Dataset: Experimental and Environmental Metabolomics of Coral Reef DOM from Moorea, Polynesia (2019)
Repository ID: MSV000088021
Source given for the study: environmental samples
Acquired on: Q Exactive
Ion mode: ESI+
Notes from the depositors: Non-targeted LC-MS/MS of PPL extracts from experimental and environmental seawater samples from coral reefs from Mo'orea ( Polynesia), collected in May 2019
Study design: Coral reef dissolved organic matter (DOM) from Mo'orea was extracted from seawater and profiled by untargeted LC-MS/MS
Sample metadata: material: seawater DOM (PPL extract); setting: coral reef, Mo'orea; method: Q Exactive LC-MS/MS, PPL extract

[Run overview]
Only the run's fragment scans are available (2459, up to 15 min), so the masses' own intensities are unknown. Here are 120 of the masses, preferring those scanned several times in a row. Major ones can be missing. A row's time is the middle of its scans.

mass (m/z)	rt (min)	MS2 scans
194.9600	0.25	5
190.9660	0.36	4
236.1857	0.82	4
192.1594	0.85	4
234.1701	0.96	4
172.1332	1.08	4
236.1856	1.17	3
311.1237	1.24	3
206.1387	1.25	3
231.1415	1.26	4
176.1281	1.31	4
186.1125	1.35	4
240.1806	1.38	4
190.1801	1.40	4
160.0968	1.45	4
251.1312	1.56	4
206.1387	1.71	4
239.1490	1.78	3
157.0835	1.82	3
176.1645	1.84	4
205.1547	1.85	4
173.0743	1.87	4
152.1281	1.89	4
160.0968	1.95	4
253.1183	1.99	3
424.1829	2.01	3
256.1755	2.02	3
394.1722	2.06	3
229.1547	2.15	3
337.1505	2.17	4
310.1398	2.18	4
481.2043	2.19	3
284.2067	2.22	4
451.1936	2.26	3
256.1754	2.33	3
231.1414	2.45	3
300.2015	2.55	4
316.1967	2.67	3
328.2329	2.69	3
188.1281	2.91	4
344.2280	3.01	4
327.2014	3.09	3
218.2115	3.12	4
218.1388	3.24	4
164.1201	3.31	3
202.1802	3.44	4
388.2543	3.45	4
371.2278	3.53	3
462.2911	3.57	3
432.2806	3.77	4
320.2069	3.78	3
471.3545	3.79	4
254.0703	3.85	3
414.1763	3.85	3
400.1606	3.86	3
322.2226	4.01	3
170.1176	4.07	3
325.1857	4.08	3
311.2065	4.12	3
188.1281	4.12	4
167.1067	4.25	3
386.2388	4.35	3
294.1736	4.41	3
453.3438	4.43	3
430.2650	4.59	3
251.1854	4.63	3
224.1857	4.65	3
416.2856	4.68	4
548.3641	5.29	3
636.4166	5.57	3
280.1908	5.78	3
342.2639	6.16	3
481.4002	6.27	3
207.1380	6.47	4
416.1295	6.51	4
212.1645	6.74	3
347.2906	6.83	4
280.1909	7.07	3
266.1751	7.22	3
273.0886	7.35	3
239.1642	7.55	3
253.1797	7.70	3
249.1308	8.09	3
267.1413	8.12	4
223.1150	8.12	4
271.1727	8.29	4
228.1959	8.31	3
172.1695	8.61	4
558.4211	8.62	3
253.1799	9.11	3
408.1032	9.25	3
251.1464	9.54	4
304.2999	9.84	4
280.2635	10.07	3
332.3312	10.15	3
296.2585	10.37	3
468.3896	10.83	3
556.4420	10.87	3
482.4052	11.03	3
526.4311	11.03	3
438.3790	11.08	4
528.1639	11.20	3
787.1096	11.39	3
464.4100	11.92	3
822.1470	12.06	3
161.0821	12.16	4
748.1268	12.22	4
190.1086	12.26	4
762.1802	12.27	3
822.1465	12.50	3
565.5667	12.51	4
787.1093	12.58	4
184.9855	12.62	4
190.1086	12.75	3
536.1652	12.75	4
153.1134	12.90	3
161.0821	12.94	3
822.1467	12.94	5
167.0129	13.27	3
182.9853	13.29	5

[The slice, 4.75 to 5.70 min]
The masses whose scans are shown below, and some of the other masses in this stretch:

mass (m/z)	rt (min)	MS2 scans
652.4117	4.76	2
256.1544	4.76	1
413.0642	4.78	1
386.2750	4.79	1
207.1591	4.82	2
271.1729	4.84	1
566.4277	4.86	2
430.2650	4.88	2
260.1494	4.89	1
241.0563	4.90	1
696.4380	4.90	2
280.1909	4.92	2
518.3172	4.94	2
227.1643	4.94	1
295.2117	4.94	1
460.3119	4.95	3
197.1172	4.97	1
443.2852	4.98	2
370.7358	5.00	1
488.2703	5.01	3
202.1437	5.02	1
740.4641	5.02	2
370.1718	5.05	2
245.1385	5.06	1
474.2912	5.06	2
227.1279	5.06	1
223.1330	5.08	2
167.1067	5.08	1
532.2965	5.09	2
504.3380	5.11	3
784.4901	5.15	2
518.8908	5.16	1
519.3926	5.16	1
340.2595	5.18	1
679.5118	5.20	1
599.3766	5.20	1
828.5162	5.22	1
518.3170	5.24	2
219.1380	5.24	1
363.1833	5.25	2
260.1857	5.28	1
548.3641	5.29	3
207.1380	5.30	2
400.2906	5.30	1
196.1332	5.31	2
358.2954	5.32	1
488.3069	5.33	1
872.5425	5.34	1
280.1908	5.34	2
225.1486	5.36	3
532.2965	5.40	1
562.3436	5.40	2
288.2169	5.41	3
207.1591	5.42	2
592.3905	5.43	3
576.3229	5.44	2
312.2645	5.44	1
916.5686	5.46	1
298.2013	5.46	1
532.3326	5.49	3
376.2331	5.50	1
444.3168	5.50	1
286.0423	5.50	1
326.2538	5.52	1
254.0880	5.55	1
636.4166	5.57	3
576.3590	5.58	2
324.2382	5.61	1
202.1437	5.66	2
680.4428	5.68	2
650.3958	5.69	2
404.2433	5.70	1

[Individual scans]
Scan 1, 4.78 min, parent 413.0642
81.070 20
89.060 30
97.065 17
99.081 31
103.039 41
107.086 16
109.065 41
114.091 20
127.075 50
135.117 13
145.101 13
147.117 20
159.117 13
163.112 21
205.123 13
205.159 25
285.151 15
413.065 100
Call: Low-mass fragments fit 163.112 C11H15O+, 159.117 C12H15+, 147.117 C11H15+, 145.101 C11H13+, 135.117 C10H15+, 127.075 C7H11O2+, 114.091 C6H12NO+, 109.065 C7H9O+, 107.086 C8H11+, 103.039 C4H7O3+, 99.081 C6H11O+, 97.065 C6H9O+, 89.060 C4H9O2+, 81.070 C6H9+. Candidate ion formulas, none certain: C16H17N2O9S+ 0.11.

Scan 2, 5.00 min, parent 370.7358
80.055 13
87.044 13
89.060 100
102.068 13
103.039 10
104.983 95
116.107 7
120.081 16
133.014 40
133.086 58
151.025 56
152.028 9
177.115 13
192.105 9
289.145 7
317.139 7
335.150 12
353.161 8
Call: Low-mass fragments fit 133.086 C6H13O3+, 120.081 C8H10N+, 116.107 C6H14NO+, 103.039 C4H7O3+, 89.060 C4H9O2+, 87.044 C4H7O2+.

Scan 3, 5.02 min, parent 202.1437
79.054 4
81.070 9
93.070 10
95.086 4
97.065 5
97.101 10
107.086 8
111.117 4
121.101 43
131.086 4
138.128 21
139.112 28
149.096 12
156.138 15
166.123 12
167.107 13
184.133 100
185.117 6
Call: Tentatively 10-amino-10-oxodecanoic acid, NC(=O)CCCCCCCCC(=O)O (C10H19NO3, [M+H]+). Estimated probability 0.62. Likely class: Fatty Acyls.
Peak formulas, by exact mass: 79.054 C6H7+; 81.070 C6H9+; 93.070 C7H9+; 95.086 C7H11+; 97.065 C6H9O+; 97.101 C7H13+; 107.086 C8H11+; 111.117 C8H15+ loss of C2H5NO3; 121.101 C9H13+; 138.128 C9H16N+ loss of CH2O2 + H2O; 139.112 C9H15O+ loss of CH5NO2; 149.096 C10H13O+ loss of 2 H2O + NH3; 156.138 C9H18NO+ loss of CH2O2; 166.123 C10H16NO+ loss of 2 H2O; 167.107 C10H15O2+ loss of H2O + NH3; 184.133 C10H18NO2+ loss of H2O; 185.117 C10H17O3+ loss of NH3
Structure candidates for C10H19NO3 [M+H]+, most likely first: 0.62 10-amino-10-oxodecanoic acid, NC(=O)CCCCCCCCC(=O)O; 0.08 8-amino-3,6-dimethyl-8-oxooctanoic acid, CC(CCC(C)CC(=O)O)CC(N)=O; 0.30 something else

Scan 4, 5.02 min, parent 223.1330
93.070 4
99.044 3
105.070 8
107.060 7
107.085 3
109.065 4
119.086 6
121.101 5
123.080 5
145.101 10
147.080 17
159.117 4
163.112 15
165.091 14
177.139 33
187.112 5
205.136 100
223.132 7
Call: C13H19O3+; most likely C13H18O3 as [M+H]+. No structure assigned. Much of the strong signal is not assigned to this ion.

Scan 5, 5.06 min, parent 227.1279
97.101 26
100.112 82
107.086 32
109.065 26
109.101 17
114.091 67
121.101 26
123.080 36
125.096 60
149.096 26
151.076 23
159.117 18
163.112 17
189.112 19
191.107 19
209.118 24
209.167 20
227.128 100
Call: C12H19O4+; most likely C12H18O4 as [M+H]+. No structure assigned. Estimated probability 0.79.
Peak formulas, by exact mass: 97.101 C7H13+; 107.086 C8H11+; 109.065 C7H9O+; 109.101 C8H13+; 121.101 C9H13+; 123.080 C8H11O+; 125.096 C8H13O+; 149.096 C10H13O+ loss of C2H6O3; 151.076 C9H11O2+ loss of C3H8O2; 163.112 C11H15O+ loss of CH2O2 + H2O; 189.112 C9H17O4+ loss of C3H2; 191.107 C12H15O2+ loss of 2 H2O; 209.118 C12H17O3+ loss of H2O; 227.128 precursor

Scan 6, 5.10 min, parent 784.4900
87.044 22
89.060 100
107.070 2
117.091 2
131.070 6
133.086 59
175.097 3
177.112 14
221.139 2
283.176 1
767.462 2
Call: Likely HO-PEG17-OH, OCCOCCOCCOCCOCCOCCOCCOCCOCCOCCOCCOCCOCCOCCOCCOCCOCCO (C34H70O18, [M+NH4]+). Estimated probability 0.87. Likely class: Organooxygen compounds.
Peak formulas, by exact mass: 87.044 C4H7O2+; 89.060 C4H9O2+; 131.070 C6H11O3+; 133.086 C6H13O3+; 177.112 C8H17O4+
Structure candidates for C34H70O18 [M+NH4]+, most likely first: 0.87 HO-PEG17-OH, OCCOCCOCCOCCOCCOCCOCCOCCOCCOCCOCCOCCOCCOCCOCCOCCOCCO; 0.13 something else

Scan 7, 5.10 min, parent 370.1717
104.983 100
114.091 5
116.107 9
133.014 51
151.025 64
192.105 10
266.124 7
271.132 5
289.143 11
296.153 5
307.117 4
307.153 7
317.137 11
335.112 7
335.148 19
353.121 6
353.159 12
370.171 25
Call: Low-mass fragments fit 116.107 C6H14NO+, 114.091 C6H12NO+.

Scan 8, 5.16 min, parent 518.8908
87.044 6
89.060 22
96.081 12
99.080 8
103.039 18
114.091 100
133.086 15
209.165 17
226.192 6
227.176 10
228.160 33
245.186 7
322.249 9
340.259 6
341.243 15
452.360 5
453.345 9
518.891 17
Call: Low-mass fragments fit 133.086 C6H13O3+, 114.091 C6H12NO+, 103.039 C4H7O3+, 99.080 C6H11O+, 96.081 C6H10N+, 89.060 C4H9O2+, 87.044 C4H7O2+.

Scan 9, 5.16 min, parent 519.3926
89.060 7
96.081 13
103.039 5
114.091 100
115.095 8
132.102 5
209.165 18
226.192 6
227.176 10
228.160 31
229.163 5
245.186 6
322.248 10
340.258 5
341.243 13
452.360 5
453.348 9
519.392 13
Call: Low-mass fragments fit 114.091 C6H12NO+, 103.039 C4H7O3+, 96.081 C6H10N+, 89.060 C4H9O2+.

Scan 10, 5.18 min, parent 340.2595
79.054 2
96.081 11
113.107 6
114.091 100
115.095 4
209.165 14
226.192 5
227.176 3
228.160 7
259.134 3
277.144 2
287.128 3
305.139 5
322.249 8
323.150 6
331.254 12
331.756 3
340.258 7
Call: C18H34N3O3+; most likely C18H33N3O3 as [M+H]+. No structure assigned. Estimated probability 0.89.
Peak formulas, by exact mass: 96.081 C6H10N+; 113.107 C6H13N2+; 114.091 C6H12NO+; 209.165 C12H21N2O+; 226.192 C12H24N3O+; 228.160 C12H22NO3+; 322.249 C18H32N3O2+ loss of H2O; 340.258 precursor
Structure candidates for C18H33N3O3 [M+H]+, most likely first: 0.25 O=C1CCCCCNC(=O)CCCCCNC(=O)CCCCCN1; 0.75 something else

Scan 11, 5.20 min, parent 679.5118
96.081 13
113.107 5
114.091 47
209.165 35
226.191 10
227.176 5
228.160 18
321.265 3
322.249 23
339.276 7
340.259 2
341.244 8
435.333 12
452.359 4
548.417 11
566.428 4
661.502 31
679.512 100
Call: Elutes with scan 10, and the two masses fit one molecule, C18H33N3O3, as [M+H]+ there and [2M+H]+ here. So this ion is probably C36H67N6O6+.
Peak formulas, by exact mass: 96.081 C6H10N+; 113.107 C6H13N2+; 114.091 C6H12NO+; 209.165 C12H21N2O+; 226.191 C12H24N3O+; 227.176 C12H23N2O2+; 228.160 C12H22NO3+; 321.265 C18H33N4O+; 322.249 C18H32N3O2+; 339.276 C18H35N4O2+; 340.259 C18H34N3O3+; 341.244 C18H33N2O4+; 435.333 C24H43N4O3+; 452.359 C24H46N5O3+; 548.417 C30H54N5O4+; 566.428 C30H56N5O5+; 661.502 C36H65N6O5+ loss of H2O; 679.512 precursor

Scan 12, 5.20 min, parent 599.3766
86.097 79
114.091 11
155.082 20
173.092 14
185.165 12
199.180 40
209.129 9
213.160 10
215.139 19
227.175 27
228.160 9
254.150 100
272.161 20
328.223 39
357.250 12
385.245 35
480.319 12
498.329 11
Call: C28H51N6O8+; most likely C28H50N6O8 as [M+H]+. No structure assigned. Estimated probability 0.84.
Peak formulas, by exact mass: 86.097 C5H12N+; 114.091 C6H12NO+; 155.082 C7H11N2O2+; 173.092 C7H13N2O3+; 185.165 C10H21N2O+; 199.180 C11H23N2O+; 209.129 C11H17N2O2+; 213.160 C11H21N2O2+; 215.139 C10H19N2O3+; 227.175 C12H23N2O2+; 228.160 C12H22NO3+; 254.150 C12H20N3O3+; 272.161 C12H22N3O4+; 328.223 C16H30N3O4+; 357.250 C17H33N4O4+; 385.245 C18H33N4O5+; 480.319 C24H42N5O5+; 498.329 C24H44N5O6+

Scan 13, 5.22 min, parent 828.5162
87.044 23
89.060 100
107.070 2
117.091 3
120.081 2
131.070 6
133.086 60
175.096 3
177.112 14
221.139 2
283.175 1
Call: Likely OCCOCCOCCOCCOCCOCCOCCOCCOCCOCCOCCOCCOCCOCCOCCOCCOCCOCCO (C36H74O19, [M+NH4]+). Estimated probability 0.70. Likely class: Organooxygen compounds.
Peak formulas, by exact mass: 87.044 C4H7O2+; 89.060 C4H9O2+; 131.070 C6H11O3+; 133.086 C6H13O3+; 177.112 C8H17O4+
Structure candidates for C36H74O19 [M+NH4]+, most likely first: 0.70 OCCOCCOCCOCCOCCOCCOCCOCCOCCOCCOCCOCCOCCOCCOCCOCCOCCOCCO; 0.30 something else

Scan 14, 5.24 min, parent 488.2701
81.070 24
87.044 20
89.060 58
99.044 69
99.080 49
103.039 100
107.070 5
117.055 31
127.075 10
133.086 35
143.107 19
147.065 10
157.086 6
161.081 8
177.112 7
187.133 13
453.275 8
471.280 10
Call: [M+NH4]+ of C20H38O12; a weak lead is O=C(O)CCOCCOCCOCCOCCOCCOCCOCCOCCC(=O)O or something close to it. Estimated probability 0.50.
Peak formulas, by exact mass: 81.070 C6H9+; 87.044 C4H7O2+; 89.060 C4H9O2+; 99.044 C5H7O2+; 99.080 C6H11O+; 103.039 C4H7O3+; 107.070 C4H11O3+; 117.055 C5H9O3+; 127.075 C7H11O2+; 133.086 C6H13O3+; 143.107 C8H15O2+; 147.065 C6H11O4+; 157.086 C8H13O3+; 161.081 C7H13O4+; 177.112 C8H17O4+; 187.133 C10H19O3+
Structure candidates for C20H38O12 [M+NH4]+, most likely first: 0.14 O=C(O)CCOCCOCCOCCOCCOCCOCCOCCOCCC(=O)O; 0.03 O=C(CCC(=O)OCCOCCOCCOCCO)OCCOCCOCCOCCO; 0.83 something else

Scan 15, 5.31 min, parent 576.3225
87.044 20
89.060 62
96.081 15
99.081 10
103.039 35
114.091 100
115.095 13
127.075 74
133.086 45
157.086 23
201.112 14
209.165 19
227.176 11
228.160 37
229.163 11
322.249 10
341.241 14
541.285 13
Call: Tentative composition C24H50NO14+. A better scan would help confirm this. Estimated probability 0.79.
Peak formulas, by exact mass: 87.044 C4H7O2+; 89.060 C4H9O2+; 99.081 C6H11O+; 103.039 C4H7O3+; 127.075 C7H11O2+; 133.086 C6H13O3+; 157.086 C8H13O3+; 201.112 C10H17O4+; 228.160 C12H22NO3+; 541.285 C24H45O13+ loss of H2O + NH3

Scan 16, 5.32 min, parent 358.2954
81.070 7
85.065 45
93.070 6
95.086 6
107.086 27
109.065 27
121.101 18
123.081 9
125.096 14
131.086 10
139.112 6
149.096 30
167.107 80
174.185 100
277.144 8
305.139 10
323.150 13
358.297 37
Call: Tentative composition C20H40NO4+. The call may need more than this one scan. Estimated probability 0.61.
Peak formulas, by exact mass: 81.070 C6H9+; 85.065 C5H9O+; 93.070 C7H9+; 95.086 C7H11+; 107.086 C8H11+; 109.065 C7H9O+; 121.101 C9H13+; 123.081 C8H11O+; 125.096 C8H13O+; 131.086 C10H11+; 139.112 C9H15O+; 149.096 C10H13O+; 167.107 C10H15O2+; 174.185 C10H24NO+; 358.297 precursor

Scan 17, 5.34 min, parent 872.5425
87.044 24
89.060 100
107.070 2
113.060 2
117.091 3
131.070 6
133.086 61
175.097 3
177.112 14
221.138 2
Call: Likely OCCOCCOCCOCCOCCOCCOCCOCCOCCOCCOCCOCCOCCOCCOCCOCCOCCOCCOCCO (C38H78O20, [M+NH4]+). Estimated probability 0.73. Likely class: Organooxygen compounds.
Peak formulas, by exact mass: 87.044 C4H7O2+; 89.060 C4H9O2+; 131.070 C6H11O3+; 133.086 C6H13O3+; 177.112 C8H17O4+
Structure candidates for C38H78O20 [M+NH4]+, most likely first: 0.73 OCCOCCOCCOCCOCCOCCOCCOCCOCCOCCOCCOCCOCCOCCOCCOCCOCCOCCOCCO; 0.27 something else

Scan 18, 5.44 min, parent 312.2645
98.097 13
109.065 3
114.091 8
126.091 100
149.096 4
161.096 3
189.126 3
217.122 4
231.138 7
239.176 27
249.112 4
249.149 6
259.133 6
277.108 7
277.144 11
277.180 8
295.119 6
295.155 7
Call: Tentative composition C17H34N3O2+. Estimated probability 0.52.
Peak formulas, by exact mass: 98.097 C6H12N+; 114.091 C6H12NO+; 126.091 C7H12NO+; 149.096 C10H13O+; 239.176 C13H23N2O2+ loss of C4H11N

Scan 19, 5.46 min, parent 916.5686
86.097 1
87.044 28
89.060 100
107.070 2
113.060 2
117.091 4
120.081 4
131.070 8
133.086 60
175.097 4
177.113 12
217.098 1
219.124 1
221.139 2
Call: Likely OCCOCCOCCOCCOCCOCCOCCOCCOCCOCCOCCOCCOCCOCCOCCOCCOCCOCCOCCOCCO (C40H82O21, [M+NH4]+). Estimated probability 0.77. Likely class: Organooxygen compounds.
Peak formulas, by exact mass: 87.044 C4H7O2+; 89.060 C4H9O2+; 131.070 C6H11O3+; 133.086 C6H13O3+; 175.097 C8H15O4+; 177.113 C8H17O4+
Structure candidates for C40H82O21 [M+NH4]+, most likely first: 0.77 OCCOCCOCCOCCOCCOCCOCCOCCOCCOCCOCCOCCOCCOCCOCCOCCOCCOCCOCCOCCO; 0.23 something else

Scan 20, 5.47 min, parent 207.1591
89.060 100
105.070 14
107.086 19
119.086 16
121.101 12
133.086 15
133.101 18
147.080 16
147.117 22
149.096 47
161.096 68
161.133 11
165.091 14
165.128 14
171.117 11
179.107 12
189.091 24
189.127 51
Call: [M+H]+ of C10H22O4; a weak lead is Triethylene glycol monobutyl ether, CCCCOCCOCCOCCO or something close to it. Much of the strong signal is not assigned to this ion.

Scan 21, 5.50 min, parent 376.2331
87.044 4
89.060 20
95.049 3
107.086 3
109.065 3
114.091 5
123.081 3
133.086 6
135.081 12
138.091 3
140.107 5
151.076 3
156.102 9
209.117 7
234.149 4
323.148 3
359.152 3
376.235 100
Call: Tentative composition C18H34NO7+. Estimated probability 0.54.
Peak formulas, by exact mass: 87.044 C4H7O2+; 89.060 C4H9O2+; 95.049 C6H7O+; 107.086 C8H11+; 109.065 C7H9O+; 114.091 C6H12NO+; 123.081 C8H11O+; 133.086 C6H13O3+; 135.081 C9H11O+; 138.091 C8H12NO+; 140.107 C8H14NO+; 151.076 C9H11O2+; 156.102 C8H14NO2+; 376.235 precursor

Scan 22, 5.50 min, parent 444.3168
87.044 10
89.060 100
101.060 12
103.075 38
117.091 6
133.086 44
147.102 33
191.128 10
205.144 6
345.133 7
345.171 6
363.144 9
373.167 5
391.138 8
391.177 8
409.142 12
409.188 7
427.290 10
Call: C20H46NO9+; most likely C20H42O9 as [M+NH4]+. No structure assigned. Estimated probability 0.88. Likely class: Organooxygen compounds.
Peak formulas, by exact mass: 87.044 C4H7O2+; 89.060 C4H9O2+; 101.060 C5H9O2+; 103.075 C5H11O2+; 117.091 C6H13O2+; 133.086 C6H13O3+; 147.102 C7H15O3+; 191.128 C9H19O4+; 205.144 C10H21O4+; 427.290 C20H43O9+ loss of NH3

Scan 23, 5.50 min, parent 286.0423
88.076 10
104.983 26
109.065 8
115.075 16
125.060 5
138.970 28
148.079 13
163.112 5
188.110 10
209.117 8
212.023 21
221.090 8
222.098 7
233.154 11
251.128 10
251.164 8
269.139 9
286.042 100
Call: Unassigned.

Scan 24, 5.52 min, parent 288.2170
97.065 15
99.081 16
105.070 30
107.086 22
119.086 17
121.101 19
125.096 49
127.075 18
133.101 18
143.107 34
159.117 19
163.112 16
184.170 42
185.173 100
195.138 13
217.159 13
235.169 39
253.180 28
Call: The ion is C15H30NO4+. Estimated probability 0.96.
Peak formulas, by exact mass: 97.065 C6H9O+; 99.081 C6H11O+; 105.070 C8H9+; 107.086 C8H11+; 119.086 C9H11+; 121.101 C9H13+; 125.096 C8H13O+; 127.075 C7H11O2+; 133.101 C10H13+; 143.107 C8H15O2+; 159.117 C12H15+; 184.170 C11H22NO+; 195.138 C12H19O2+; 217.159 C15H21O+; 235.169 C15H23O2+ loss of 2 H2O + NH3; 253.180 C15H25O3+ loss of H2O + NH3

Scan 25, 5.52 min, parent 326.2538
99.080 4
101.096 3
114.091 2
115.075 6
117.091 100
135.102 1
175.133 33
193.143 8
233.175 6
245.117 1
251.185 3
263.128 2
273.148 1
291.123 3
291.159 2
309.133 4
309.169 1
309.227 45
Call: [M+NH4]+ of C15H32O6; a weak lead is PPG (5), CC(O)COC(C)COC(C)COC(C)COC(C)CO or something close to it. Estimated probability 0.57. Likely class: Organooxygen compounds.
Peak formulas, by exact mass: 99.080 C6H11O+; 115.075 C6H11O2+; 117.091 C6H13O2+; 175.133 C9H19O3+; 193.143 C9H21O4+; 233.175 C12H25O4+; 309.227 C15H33O6+ loss of NH3
Structure candidates for C15H32O6 [M+NH4]+, most likely first: 0.33 PPG (5), CC(O)COC(C)COC(C)COC(C)COC(C)CO; 0.22 OCCCOCCCOCCCOCCCOCCCO; 0.06 CC(O)COCC(C)OCC(C)OCC(C)OCC(C)O (in silico); 0.04 CC(O)COC(C)COCC(C)OCC(C)OCC(C)O; 0.03 CC(O)COCC(C)OC(C)COCC(C)OC(C)CO; 0.32 something else

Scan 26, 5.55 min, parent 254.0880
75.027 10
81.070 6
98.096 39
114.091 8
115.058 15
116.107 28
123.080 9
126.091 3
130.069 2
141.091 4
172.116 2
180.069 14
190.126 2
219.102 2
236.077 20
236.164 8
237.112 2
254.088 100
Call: Mass differences fit H2O to 236.077. Candidate ion formulas, none certain: C9H20NO3S2+ 0.28.

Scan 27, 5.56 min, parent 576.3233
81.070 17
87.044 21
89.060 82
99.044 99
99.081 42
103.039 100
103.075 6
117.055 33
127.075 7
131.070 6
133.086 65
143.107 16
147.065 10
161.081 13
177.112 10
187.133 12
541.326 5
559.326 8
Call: C24H50NO14+; most likely C24H46O14 as [M+NH4]+. No structure assigned. Estimated probability 0.80.
Peak formulas, by exact mass: 81.070 C6H9+; 87.044 C4H7O2+; 89.060 C4H9O2+; 99.044 C5H7O2+; 99.081 C6H11O+; 103.039 C4H7O3+; 103.075 C5H11O2+; 117.055 C5H9O3+; 127.075 C7H11O2+; 131.070 C6H11O3+; 133.086 C6H13O3+; 143.107 C8H15O2+; 147.065 C6H11O4+; 161.081 C7H13O4+; 177.112 C8H17O4+; 187.133 C10H19O3+

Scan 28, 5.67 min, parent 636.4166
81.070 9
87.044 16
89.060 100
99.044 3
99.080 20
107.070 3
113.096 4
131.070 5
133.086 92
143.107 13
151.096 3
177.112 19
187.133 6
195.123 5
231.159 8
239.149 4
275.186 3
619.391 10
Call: C28H62NO14+; most likely C28H58O14 as [M+NH4]+. No structure assigned. Estimated probability 0.99.
Peak formulas, by exact mass: 81.070 C6H9+; 87.044 C4H7O2+; 89.060 C4H9O2+; 99.080 C6H11O+; 131.070 C6H11O3+; 133.086 C6H13O3+; 143.107 C8H15O2+; 177.112 C8H17O4+; 187.133 C10H19O3+; 195.123 C8H19O5+; 231.159 C12H23O4+; 239.149 C10H23O6+; 619.391 C28H59O14+ loss of NH3

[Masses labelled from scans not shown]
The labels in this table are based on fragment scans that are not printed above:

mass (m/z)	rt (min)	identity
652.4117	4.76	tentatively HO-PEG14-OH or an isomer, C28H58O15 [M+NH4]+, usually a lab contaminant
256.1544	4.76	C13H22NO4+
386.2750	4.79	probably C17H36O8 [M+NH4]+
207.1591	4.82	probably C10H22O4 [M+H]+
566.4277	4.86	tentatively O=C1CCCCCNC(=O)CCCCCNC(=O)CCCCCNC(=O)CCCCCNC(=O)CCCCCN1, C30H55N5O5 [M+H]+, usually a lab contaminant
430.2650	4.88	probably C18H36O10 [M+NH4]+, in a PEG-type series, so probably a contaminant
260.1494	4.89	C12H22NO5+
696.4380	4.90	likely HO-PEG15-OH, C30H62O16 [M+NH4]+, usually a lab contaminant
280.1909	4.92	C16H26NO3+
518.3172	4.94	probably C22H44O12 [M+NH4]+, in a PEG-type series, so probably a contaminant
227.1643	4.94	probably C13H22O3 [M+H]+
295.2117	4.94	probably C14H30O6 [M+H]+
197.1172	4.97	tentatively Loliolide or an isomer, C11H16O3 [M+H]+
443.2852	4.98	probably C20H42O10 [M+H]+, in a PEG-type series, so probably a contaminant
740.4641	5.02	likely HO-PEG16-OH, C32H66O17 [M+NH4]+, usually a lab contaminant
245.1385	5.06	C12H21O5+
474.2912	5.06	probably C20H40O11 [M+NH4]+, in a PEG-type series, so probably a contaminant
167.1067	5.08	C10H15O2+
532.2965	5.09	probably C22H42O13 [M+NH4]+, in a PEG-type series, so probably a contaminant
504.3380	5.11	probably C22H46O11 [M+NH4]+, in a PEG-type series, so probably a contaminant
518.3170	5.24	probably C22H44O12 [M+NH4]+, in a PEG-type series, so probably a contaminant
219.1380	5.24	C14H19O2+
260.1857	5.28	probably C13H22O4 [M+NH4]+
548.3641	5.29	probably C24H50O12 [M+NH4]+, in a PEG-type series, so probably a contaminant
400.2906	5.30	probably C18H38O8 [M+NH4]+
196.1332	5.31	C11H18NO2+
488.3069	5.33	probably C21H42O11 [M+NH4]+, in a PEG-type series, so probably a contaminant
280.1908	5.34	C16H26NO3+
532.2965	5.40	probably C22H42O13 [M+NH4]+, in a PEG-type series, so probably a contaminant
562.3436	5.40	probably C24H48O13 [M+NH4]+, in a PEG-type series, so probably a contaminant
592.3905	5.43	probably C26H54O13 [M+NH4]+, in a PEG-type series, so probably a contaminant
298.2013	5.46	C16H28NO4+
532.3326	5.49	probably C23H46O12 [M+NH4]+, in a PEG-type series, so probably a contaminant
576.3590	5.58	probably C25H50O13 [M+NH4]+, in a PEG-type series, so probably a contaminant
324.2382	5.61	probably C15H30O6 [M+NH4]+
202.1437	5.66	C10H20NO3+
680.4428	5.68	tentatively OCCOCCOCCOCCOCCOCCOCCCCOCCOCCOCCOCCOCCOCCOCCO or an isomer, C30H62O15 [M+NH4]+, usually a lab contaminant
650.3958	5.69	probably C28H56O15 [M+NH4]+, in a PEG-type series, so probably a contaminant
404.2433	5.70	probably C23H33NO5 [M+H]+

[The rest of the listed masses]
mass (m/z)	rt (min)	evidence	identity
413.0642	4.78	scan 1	no label
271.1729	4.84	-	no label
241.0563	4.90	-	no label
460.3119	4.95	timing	probably [M+NH4]+ of the molecule that gives 443.2852 (C20H42O10), in a PEG-type series, so probably a contaminant
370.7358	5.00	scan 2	no label
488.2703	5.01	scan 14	tentatively O=C(O)CCOCCOCCOCCOCCOCCOCCOCCOCCC(=O)O or an isomer, C20H38O12 [M+NH4]+, usually a lab contaminant
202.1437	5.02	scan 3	tentatively 10-amino-10-oxodecanoic acid, C10H19NO3 [M+H]+
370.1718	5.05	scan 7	no label
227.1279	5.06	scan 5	probably C12H18O4 [M+H]+
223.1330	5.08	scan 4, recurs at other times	probably C13H18O3 [M+H]+ (the spectrum may be mixed) (perhaps background, or a peak's tail)
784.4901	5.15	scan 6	likely HO-PEG17-OH, C34H70O18 [M+NH4]+, usually a lab contaminant
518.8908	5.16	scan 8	no label
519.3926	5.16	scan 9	no label
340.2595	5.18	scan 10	probably C18H33N3O3 [M+H]+
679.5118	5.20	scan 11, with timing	probably [2M+H]+ of the molecule that gives 340.2595 (C18H33N3O3)
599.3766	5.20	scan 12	probably C28H50N6O8 [M+H]+
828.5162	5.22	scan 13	likely OCCOCCOCCOCCOCCOCCOCCOCCOCCOCCOCCOCCOCCOCCOCCOCCOCCOCCO, C36H74O19 [M+NH4]+, usually a lab contaminant
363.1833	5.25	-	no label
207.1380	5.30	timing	probably [M+H-2H2O]+ of the molecule that gives 260.1857 (C13H22O4)
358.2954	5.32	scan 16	tentatively C20H40NO4+
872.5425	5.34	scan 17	likely OCCOCCOCCOCCOCCOCCOCCOCCOCCOCCOCCOCCOCCOCCOCCOCCOCCOCCOCCO, C38H78O20 [M+NH4]+, usually a lab contaminant
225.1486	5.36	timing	probably [M+H-H2O]+ of the molecule that gives 260.1857 (C13H22O4)
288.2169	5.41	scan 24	C15H30NO4+
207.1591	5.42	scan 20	tentatively Triethylene glycol monobutyl ether or an isomer, C10H22O4 [M+H]+ (the spectrum may be mixed), usually a lab contaminant
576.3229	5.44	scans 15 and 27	probably C24H46O14 [M+NH4]+, in a PEG-type series, so probably a contaminant
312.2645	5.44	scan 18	tentatively C17H34N3O2+
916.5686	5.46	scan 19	likely OCCOCCOCCOCCOCCOCCOCCOCCOCCOCCOCCOCCOCCOCCOCCOCCOCCOCCOCCOCCO, C40H82O21 [M+NH4]+, usually a lab contaminant
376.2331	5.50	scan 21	tentatively C18H34NO7+
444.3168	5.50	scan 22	probably C20H42O9 [M+NH4]+
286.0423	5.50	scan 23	no label
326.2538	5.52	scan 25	tentatively PPG (5) or an isomer, C15H32O6 [M+NH4]+, usually a lab contaminant
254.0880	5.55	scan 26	no label
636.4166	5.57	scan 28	probably C28H58O14 [M+NH4]+, in a PEG-type series, so probably a contaminant

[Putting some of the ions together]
- At 4.98 min, 2 masses probably come from one molecule, C20H42O10, in a PEG-type series, so probably a contaminant: 443.2852 [M+H]+ and 460.3119 [M+NH4]+.
- At 5.18 min, 2 masses probably come from one molecule, C18H33N3O3: 340.2595 [M+H]+ and 679.5118 [2M+H]+.
- At 5.28 min, 3 masses probably come from one molecule, C13H22O4: 260.1857 [M+NH4]+, 225.1486 [M+H-H2O]+ and 207.1380 [M+H-2H2O]+.